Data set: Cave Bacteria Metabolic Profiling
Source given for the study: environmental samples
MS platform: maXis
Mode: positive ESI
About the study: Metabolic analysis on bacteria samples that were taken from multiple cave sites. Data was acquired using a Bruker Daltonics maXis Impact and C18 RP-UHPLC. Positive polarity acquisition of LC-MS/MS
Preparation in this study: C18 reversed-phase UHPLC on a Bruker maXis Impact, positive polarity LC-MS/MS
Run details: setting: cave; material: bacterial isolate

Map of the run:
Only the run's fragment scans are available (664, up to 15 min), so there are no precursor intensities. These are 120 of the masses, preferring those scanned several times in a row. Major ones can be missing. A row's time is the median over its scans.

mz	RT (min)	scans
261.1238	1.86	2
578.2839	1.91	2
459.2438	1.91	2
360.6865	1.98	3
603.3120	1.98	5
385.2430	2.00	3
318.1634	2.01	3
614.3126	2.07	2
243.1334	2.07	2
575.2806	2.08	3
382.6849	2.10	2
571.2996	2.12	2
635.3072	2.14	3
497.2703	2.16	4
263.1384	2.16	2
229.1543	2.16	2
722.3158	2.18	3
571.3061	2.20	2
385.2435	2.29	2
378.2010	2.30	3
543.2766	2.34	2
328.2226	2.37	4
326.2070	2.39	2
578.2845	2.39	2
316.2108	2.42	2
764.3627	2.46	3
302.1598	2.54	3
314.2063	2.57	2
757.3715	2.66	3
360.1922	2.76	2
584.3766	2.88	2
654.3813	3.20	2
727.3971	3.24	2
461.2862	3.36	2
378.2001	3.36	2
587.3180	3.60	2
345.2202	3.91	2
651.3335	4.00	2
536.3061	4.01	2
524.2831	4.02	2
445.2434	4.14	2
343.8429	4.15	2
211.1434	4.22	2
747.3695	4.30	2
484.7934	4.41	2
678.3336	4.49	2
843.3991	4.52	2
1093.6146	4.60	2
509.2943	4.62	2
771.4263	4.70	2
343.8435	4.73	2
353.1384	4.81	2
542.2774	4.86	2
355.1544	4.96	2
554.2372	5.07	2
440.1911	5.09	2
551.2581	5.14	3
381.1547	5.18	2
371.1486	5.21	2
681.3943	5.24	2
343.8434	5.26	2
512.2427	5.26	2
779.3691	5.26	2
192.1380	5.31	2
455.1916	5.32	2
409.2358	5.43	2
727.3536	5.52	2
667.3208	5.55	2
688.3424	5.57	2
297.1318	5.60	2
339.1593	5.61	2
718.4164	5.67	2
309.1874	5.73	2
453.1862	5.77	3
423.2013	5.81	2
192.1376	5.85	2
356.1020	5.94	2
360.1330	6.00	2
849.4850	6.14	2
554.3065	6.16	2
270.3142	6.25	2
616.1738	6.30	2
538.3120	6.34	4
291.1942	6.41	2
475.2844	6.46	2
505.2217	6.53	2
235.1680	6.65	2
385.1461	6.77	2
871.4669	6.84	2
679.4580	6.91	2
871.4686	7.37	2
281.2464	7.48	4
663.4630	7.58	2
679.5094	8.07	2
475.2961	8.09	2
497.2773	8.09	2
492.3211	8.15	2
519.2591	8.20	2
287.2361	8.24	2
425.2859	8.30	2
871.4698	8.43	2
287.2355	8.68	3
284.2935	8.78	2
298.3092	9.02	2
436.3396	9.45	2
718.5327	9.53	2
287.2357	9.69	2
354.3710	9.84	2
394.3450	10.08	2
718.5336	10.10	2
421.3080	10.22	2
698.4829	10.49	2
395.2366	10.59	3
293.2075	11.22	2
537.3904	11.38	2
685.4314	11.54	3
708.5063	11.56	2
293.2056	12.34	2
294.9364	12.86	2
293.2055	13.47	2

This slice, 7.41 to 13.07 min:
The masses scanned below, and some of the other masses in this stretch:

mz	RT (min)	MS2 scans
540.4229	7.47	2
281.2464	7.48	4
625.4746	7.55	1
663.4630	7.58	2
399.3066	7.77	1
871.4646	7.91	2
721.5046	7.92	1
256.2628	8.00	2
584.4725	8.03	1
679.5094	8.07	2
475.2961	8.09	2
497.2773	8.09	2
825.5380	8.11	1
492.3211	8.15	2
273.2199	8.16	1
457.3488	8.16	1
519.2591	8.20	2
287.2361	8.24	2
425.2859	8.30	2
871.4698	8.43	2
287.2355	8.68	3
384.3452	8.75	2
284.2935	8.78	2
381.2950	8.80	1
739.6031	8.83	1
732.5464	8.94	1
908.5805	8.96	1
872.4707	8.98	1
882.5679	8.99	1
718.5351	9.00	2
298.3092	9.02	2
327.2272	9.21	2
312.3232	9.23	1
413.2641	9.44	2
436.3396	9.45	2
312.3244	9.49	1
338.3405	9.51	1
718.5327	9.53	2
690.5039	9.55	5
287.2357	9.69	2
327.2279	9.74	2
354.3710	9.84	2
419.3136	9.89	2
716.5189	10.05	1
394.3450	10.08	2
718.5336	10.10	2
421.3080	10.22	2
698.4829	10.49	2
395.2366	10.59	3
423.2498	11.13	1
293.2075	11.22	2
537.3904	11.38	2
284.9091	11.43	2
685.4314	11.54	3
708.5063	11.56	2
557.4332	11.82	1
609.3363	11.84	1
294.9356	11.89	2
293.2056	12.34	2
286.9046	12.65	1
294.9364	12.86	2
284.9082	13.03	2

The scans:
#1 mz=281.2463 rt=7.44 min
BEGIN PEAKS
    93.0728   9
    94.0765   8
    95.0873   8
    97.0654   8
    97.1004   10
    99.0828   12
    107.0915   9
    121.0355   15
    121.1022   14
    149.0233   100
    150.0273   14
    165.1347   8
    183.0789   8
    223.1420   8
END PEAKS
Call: Tentative composition C18H33O2+. A better scan would help confirm this. Some main peaks are unassigned, so the spectrum may be mixed.

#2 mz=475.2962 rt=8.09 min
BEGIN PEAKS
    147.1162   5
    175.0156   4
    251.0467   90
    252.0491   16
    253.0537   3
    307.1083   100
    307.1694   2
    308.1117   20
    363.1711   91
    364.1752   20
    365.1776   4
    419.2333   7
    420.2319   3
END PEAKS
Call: [M+H]+ of C28H43O4P; best candidate, uncertain: bis(2,4-ditert-butylphenyl) hydrogen phosphate, CC(C)(C)c1ccc(OP(=O)(O)Oc2ccc(C(C)(C)C)cc2C(C)(C)C)c(C(C)(C)C)c1. Confidence 0.56. Likely class: Organic phosphoric acids and derivatives.
Ranked candidates for C28H43O4P [M+H]+:
bis(2,4-ditert-butylphenyl) hydrogen phosphate, CC(C)(C)c1ccc(OP(=O)(O)Oc2ccc(C(C)(C)C)cc2C(C)(C)C)c(C(C)(C)C)c1 0.56
other 0.44
Peak assignments:
419.2333 = C24H36O4P+ (loss of C4H8)
363.1711 = C20H28O4P+
307.1083 = C16H20O4P+
147.1162 = C11H15+

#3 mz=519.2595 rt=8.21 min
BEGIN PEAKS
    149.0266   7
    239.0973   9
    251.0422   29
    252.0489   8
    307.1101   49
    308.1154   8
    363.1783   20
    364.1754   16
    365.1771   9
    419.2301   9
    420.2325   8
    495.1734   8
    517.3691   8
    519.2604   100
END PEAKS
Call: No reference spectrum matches. No formula scored well.

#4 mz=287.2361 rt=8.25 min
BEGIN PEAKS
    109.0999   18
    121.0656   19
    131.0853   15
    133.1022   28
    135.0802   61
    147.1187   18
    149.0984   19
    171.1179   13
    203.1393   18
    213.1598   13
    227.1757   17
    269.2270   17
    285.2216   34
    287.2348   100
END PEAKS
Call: C20H31O+; most likely C20H30O as [M+H]+. No structure assigned. Confidence 0.72.
Peak assignments:
287.2348 = C20H31O+ (precursor)
269.2270 = C20H29+ (loss of H2O)
171.1179 = C13H15+
147.1187 = C11H15+
135.0802 = C9H11O+
133.1022 = C10H13+
131.0853 = C10H11+
121.0656 = C8H9O+
109.0999 = C8H13+

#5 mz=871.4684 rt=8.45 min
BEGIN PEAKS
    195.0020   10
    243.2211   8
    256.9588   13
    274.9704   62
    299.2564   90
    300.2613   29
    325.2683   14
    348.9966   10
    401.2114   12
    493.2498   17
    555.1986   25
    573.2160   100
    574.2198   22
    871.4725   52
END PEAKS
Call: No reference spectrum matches. No formula scored well.

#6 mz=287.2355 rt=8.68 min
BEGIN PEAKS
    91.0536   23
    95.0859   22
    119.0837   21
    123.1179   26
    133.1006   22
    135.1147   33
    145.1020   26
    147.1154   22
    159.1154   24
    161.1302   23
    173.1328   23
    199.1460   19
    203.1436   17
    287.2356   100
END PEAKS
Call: Composition C20H31O+; not identified further. Confidence 0.99. Likely class: Prenol lipids.
Ranked candidates:
Agatholal, C=C1CCC2C(C)(C=O)CCCC2(C)C1CCC(C)=CCO as [M+H-H2O]+ 0.08
Dextropimarinal, C=CC1(C)C=C2CCC3C(C)(C=O)CCCC3(C)C2CC1 as [M+H]+ 0.03
Abietal, CC(C)C1=CC2=CCC3C(C)(C=O)CCCC3(C)C2CC1 as [M+H]+ 0.03
other 0.86
Peak assignments:
287.2356 = C20H31O+ (precursor)
203.1436 = C14H19O+ (loss of C6H12)
199.1460 = C15H19+ (loss of C5H12O)
173.1328 = C13H17+
159.1154 = C12H15+
147.1154 = C11H15+
145.1020 = C11H13+
133.1006 = C10H13+
123.1179 = C9H15+
119.0837 = C9H11+
95.0859 = C7H11+
91.0536 = C7H7+

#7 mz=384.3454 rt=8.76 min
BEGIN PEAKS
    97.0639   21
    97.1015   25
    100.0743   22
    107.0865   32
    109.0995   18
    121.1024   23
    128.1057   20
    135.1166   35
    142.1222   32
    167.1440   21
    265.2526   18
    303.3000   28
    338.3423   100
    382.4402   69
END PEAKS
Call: Tentative composition C23H46NO3+. Confidence 0.62.
Peak assignments:
338.3423 = C22H44NO+ (loss of CH2O2)
265.2526 = C18H33O+
167.1440 = C11H19O+
142.1222 = C8H16NO+
135.1166 = C10H15+
128.1057 = C7H14NO+
121.1024 = C9H13+
109.0995 = C8H13+
107.0865 = C8H11+
100.0743 = C5H10NO+
97.1015 = C7H13+
97.0639 = C6H9O+

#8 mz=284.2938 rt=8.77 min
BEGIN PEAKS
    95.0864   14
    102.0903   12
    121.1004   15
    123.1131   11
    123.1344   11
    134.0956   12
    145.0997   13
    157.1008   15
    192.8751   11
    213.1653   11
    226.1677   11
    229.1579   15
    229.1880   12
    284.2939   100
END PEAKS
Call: Tentative composition C18H38NO+. A better scan would help confirm this.

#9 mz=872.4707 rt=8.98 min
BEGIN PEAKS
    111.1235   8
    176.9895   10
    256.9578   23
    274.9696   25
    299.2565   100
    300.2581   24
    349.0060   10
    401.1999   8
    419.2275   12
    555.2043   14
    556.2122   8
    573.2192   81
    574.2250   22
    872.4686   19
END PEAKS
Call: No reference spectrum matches. No formula scored well.

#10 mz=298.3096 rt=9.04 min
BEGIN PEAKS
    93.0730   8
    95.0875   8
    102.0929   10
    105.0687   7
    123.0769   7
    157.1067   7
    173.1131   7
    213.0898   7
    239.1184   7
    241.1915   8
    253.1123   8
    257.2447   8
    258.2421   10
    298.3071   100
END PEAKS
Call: Tentative composition C19H40NO+.

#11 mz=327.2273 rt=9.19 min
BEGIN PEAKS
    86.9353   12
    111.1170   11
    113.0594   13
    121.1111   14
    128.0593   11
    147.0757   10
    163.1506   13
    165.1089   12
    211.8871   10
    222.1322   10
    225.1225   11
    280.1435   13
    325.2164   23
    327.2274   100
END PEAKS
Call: Tentative composition C20H32NaO2+. This ion alone may not settle the call.

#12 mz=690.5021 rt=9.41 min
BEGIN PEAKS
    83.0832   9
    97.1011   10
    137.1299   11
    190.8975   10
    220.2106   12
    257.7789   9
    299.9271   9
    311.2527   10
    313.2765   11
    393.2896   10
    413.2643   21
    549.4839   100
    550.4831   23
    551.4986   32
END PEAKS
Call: Likely the lipid PE 32:1 (C37H72NO8P, [M+H]+). Confidence 0.88.
Peak assignments:
550.4831 = C34H64NO4+
413.2643 = C19H42O7P+
97.1011 = C7H13+

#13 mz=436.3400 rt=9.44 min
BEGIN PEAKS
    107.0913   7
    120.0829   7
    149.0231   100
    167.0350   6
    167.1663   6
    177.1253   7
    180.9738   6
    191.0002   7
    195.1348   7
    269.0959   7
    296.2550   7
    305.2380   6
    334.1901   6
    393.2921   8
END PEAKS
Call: Tentative composition C26H46NO4+. A better scan would help confirm this. Confidence 0.85.
Ranked candidates for C26H42O4 [M+NH4]+:
Diisononyl phthalate, CC(C)CCCCCCOC(=O)c1ccccc1C(=O)OCCCCCCC(C)C 0.13
Octyl decyl phthalate, CCCCCCCCCCOC(=O)c1ccccc1C(=O)OCCCCCCCC 0.05
Dinonyl phthalate, CCCCCCCCCOC(=O)c1ccccc1C(=O)OCCCCCCCCC 0.05
other 0.77
Peak assignments:
167.0350 = C8H7O4+
149.0231 = C8H5O3+

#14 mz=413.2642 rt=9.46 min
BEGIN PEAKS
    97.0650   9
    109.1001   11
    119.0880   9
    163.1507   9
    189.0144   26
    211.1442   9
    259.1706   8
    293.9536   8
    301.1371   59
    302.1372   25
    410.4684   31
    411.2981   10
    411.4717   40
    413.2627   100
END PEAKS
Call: Tentative composition C24H38NaO4+. Some main peaks are unassigned, so the spectrum may be mixed.

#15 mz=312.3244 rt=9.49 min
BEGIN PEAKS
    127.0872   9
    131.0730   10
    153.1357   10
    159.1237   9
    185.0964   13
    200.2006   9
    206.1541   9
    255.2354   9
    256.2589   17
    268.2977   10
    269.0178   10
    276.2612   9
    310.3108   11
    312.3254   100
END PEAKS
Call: Tentative composition C20H42NO+. A better scan would help confirm this.

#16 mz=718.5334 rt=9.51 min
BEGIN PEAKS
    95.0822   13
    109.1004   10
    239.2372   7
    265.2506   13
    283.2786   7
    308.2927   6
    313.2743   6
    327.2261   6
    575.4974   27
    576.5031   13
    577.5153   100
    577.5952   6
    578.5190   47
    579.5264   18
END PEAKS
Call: Composition C39H77NO8P+; not identified further. Confidence 0.93. Likely class: Glycerophospholipids. A better scan would help confirm this.
Peak assignments:
313.2743 = C19H37O3+
308.2927 = C20H38NO+
265.2506 = C18H33O+
239.2372 = C16H31O+
109.1004 = C8H13+

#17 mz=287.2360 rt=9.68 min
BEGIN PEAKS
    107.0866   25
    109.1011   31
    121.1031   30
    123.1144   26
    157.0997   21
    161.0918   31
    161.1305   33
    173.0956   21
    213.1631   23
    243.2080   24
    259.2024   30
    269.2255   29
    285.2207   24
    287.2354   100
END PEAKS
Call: Composition C20H31O+; not identified further.

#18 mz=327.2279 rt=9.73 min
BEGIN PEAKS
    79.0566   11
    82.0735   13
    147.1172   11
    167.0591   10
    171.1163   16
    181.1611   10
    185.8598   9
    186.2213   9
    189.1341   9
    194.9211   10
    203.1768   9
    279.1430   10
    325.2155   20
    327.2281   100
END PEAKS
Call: Composition C20H32NaO2+; not identified further. This ion alone may not settle the call.

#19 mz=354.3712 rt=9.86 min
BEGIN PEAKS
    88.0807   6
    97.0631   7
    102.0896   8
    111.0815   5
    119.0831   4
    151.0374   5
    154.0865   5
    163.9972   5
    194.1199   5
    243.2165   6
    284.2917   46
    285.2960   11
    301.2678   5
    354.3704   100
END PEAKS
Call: C23H48NO+; most likely C23H47NO as [M+H]+. No structure assigned. Confidence 0.75.
Peak assignments:
354.3704 = C23H48NO+ (precursor)
284.2917 = C18H38NO+ (loss of C5H10)
111.0815 = C7H11O+
102.0896 = C5H12NO+
97.0631 = C6H9O+

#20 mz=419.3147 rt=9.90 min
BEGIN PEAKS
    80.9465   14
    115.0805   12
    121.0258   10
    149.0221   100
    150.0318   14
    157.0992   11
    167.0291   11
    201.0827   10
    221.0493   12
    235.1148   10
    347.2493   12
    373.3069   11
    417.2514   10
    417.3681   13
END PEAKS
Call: Tentative composition C26H43O4+. Confidence 0.82. Likely class: Benzene and substituted derivatives.
Peak assignments:
373.3069 = C25H41O2+ (loss of CH2O2)
149.0221 = C8H5O3+

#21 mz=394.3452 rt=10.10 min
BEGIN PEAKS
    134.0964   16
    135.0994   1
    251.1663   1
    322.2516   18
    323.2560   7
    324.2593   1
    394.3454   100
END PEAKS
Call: [M+H]+ of C28H43N, probably DODPA, CC(C)(C)CC(C)(C)c1ccc(Nc2ccc(C(C)(C)CC(C)(C)C)cc2)cc1. Confidence 0.70. Likely class: Benzene and substituted derivatives.
Ranked candidates for C28H43N [M+H]+:
DODPA, CC(C)(C)CC(C)(C)c1ccc(Nc2ccc(C(C)(C)CC(C)(C)C)cc2)cc1 0.70
CCCCCC(C)(C)c1ccc(Nc2ccc(C(C)(C)CCCCC)cc2)cc1 0.12
CCC(C)(C)C(C)(C)c1ccc(Nc2ccc(C(C)(C)C(C)(C)CC)cc2)cc1 0.04
other 0.14
Peak assignments:
394.3454 = C28H44N+ (precursor)
322.2516 = C23H32N+ (piece *C(C)(C)c1ccc(Nc2ccc(C(C)(C)CC(C)(C)C)cc2)cc1)
134.0964 = C9H12N+

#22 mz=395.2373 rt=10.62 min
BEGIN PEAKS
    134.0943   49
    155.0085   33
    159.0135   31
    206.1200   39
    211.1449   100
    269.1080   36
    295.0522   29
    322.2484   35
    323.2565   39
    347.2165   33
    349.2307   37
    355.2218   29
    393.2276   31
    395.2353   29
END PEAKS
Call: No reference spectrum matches. Ranked ion formulas (unconfirmed): C17H35N2O8+ 0.11. Mass differences fit CH2O2 to 349.2307.

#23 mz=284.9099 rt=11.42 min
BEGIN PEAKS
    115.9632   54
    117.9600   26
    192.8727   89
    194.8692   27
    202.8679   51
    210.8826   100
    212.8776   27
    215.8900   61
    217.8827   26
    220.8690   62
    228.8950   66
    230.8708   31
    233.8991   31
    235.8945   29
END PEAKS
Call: Reads as inorganic or metal-containing ion. Confidence 0.80.

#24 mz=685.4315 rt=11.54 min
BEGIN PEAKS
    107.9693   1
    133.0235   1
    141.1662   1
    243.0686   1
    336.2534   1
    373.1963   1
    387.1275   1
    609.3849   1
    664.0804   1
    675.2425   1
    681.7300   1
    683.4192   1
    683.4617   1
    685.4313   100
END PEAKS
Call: Tentative composition C42H63NaO4P+. This ion alone may not settle the call.

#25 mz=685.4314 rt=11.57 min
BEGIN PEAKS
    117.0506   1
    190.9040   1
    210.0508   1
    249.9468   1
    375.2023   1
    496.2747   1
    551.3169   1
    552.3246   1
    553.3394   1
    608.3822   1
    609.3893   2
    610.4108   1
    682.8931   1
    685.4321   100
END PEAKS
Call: Tentative composition C42H63NaO4P+. This ion alone may not settle the call.

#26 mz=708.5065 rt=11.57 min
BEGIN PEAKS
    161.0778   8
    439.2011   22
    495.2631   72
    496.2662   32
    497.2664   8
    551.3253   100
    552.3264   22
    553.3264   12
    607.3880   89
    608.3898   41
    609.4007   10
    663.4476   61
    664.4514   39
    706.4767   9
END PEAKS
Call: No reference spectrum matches. Ranked ion formulas (unconfirmed): C40H70NO9+ 0.16. Mass differences fit C2H7N to 663.4476.

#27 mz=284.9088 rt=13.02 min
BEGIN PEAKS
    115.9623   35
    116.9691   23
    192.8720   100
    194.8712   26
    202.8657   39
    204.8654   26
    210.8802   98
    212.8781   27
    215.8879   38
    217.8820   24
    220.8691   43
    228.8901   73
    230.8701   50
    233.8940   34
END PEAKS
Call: Reads as inorganic or metal-containing ion. A better scan would help confirm this. Confidence 0.71.

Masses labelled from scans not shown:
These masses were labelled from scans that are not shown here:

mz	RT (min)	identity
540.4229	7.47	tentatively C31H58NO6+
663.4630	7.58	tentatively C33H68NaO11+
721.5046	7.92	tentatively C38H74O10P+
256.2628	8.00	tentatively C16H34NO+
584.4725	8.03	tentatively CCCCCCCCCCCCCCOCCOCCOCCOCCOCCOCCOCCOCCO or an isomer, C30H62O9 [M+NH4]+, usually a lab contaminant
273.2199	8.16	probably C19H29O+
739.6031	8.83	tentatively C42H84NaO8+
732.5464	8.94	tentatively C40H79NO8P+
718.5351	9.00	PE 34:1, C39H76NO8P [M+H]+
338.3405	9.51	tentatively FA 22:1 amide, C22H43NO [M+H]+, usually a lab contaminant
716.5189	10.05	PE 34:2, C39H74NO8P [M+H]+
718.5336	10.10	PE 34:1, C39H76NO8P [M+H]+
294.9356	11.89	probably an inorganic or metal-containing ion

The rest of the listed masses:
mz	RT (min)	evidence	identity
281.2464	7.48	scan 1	tentatively C18H33O2+ (the spectrum may be mixed)
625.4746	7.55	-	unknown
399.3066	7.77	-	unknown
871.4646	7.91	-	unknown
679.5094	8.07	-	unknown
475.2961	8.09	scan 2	tentatively bis(2,4-ditert-butylphenyl) hydrogen phosphate, C28H43O4P [M+H]+, usually a lab contaminant
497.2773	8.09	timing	probably [M+Na]+ of the molecule that gives 475.2961 (C28H43O4P), usually a lab contaminant
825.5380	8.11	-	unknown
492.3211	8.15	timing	probably [M+NH4]+ of the molecule that gives 475.2961 (C28H43O4P), usually a lab contaminant
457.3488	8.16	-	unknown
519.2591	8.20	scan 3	unknown
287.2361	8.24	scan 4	probably C20H30O [M+H]+
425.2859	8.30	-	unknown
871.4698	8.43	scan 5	unknown
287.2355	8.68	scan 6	C20H31O+
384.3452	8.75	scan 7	tentatively C23H46NO3+
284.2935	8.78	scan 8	tentatively C18H38NO+
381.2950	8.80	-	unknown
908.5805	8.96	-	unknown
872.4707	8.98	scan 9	unknown
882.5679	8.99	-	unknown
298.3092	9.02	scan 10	tentatively C19H40NO+
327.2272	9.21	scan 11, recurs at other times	tentatively C20H32NaO2+ (perhaps background, or a peak's tail)
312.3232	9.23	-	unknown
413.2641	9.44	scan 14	tentatively C24H38NaO4+ (the spectrum may be mixed)
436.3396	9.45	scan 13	tentatively C26H46NO4+
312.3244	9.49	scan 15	tentatively C20H42NO+
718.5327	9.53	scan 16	probably C39H77NO8P+
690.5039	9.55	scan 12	likely PE 32:1, C37H72NO8P [M+H]+
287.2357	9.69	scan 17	probably C20H31O+
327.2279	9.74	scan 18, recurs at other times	probably C20H32NaO2+ (perhaps background, or a peak's tail)
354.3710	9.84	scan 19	probably C23H47NO [M+H]+
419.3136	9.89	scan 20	tentatively C26H43O4+
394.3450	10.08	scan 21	likely DODPA, C28H43N [M+H]+, usually a lab contaminant
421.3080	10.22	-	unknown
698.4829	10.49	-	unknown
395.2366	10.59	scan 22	unknown
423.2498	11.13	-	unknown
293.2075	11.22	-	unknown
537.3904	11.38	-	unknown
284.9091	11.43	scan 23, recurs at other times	probably an inorganic or metal-containing ion (perhaps background, or a peak's tail)
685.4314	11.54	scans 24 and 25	tentatively C42H63NaO4P+
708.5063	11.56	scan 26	unknown
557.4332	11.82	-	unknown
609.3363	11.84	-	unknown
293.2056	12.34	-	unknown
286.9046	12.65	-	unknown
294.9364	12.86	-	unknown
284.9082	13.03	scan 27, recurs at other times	probably an inorganic or metal-containing ion (perhaps background, or a peak's tail)

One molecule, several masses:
- At 8.09 min, 3 masses probably come from one molecule, tentatively bis(2,4-ditert-butylphenyl) hydrogen phosphate (C28H43O4P), usually a lab contaminant: 475.2961 [M+H]+, 497.2773 [M+Na]+ and 492.3211 [M+NH4]+.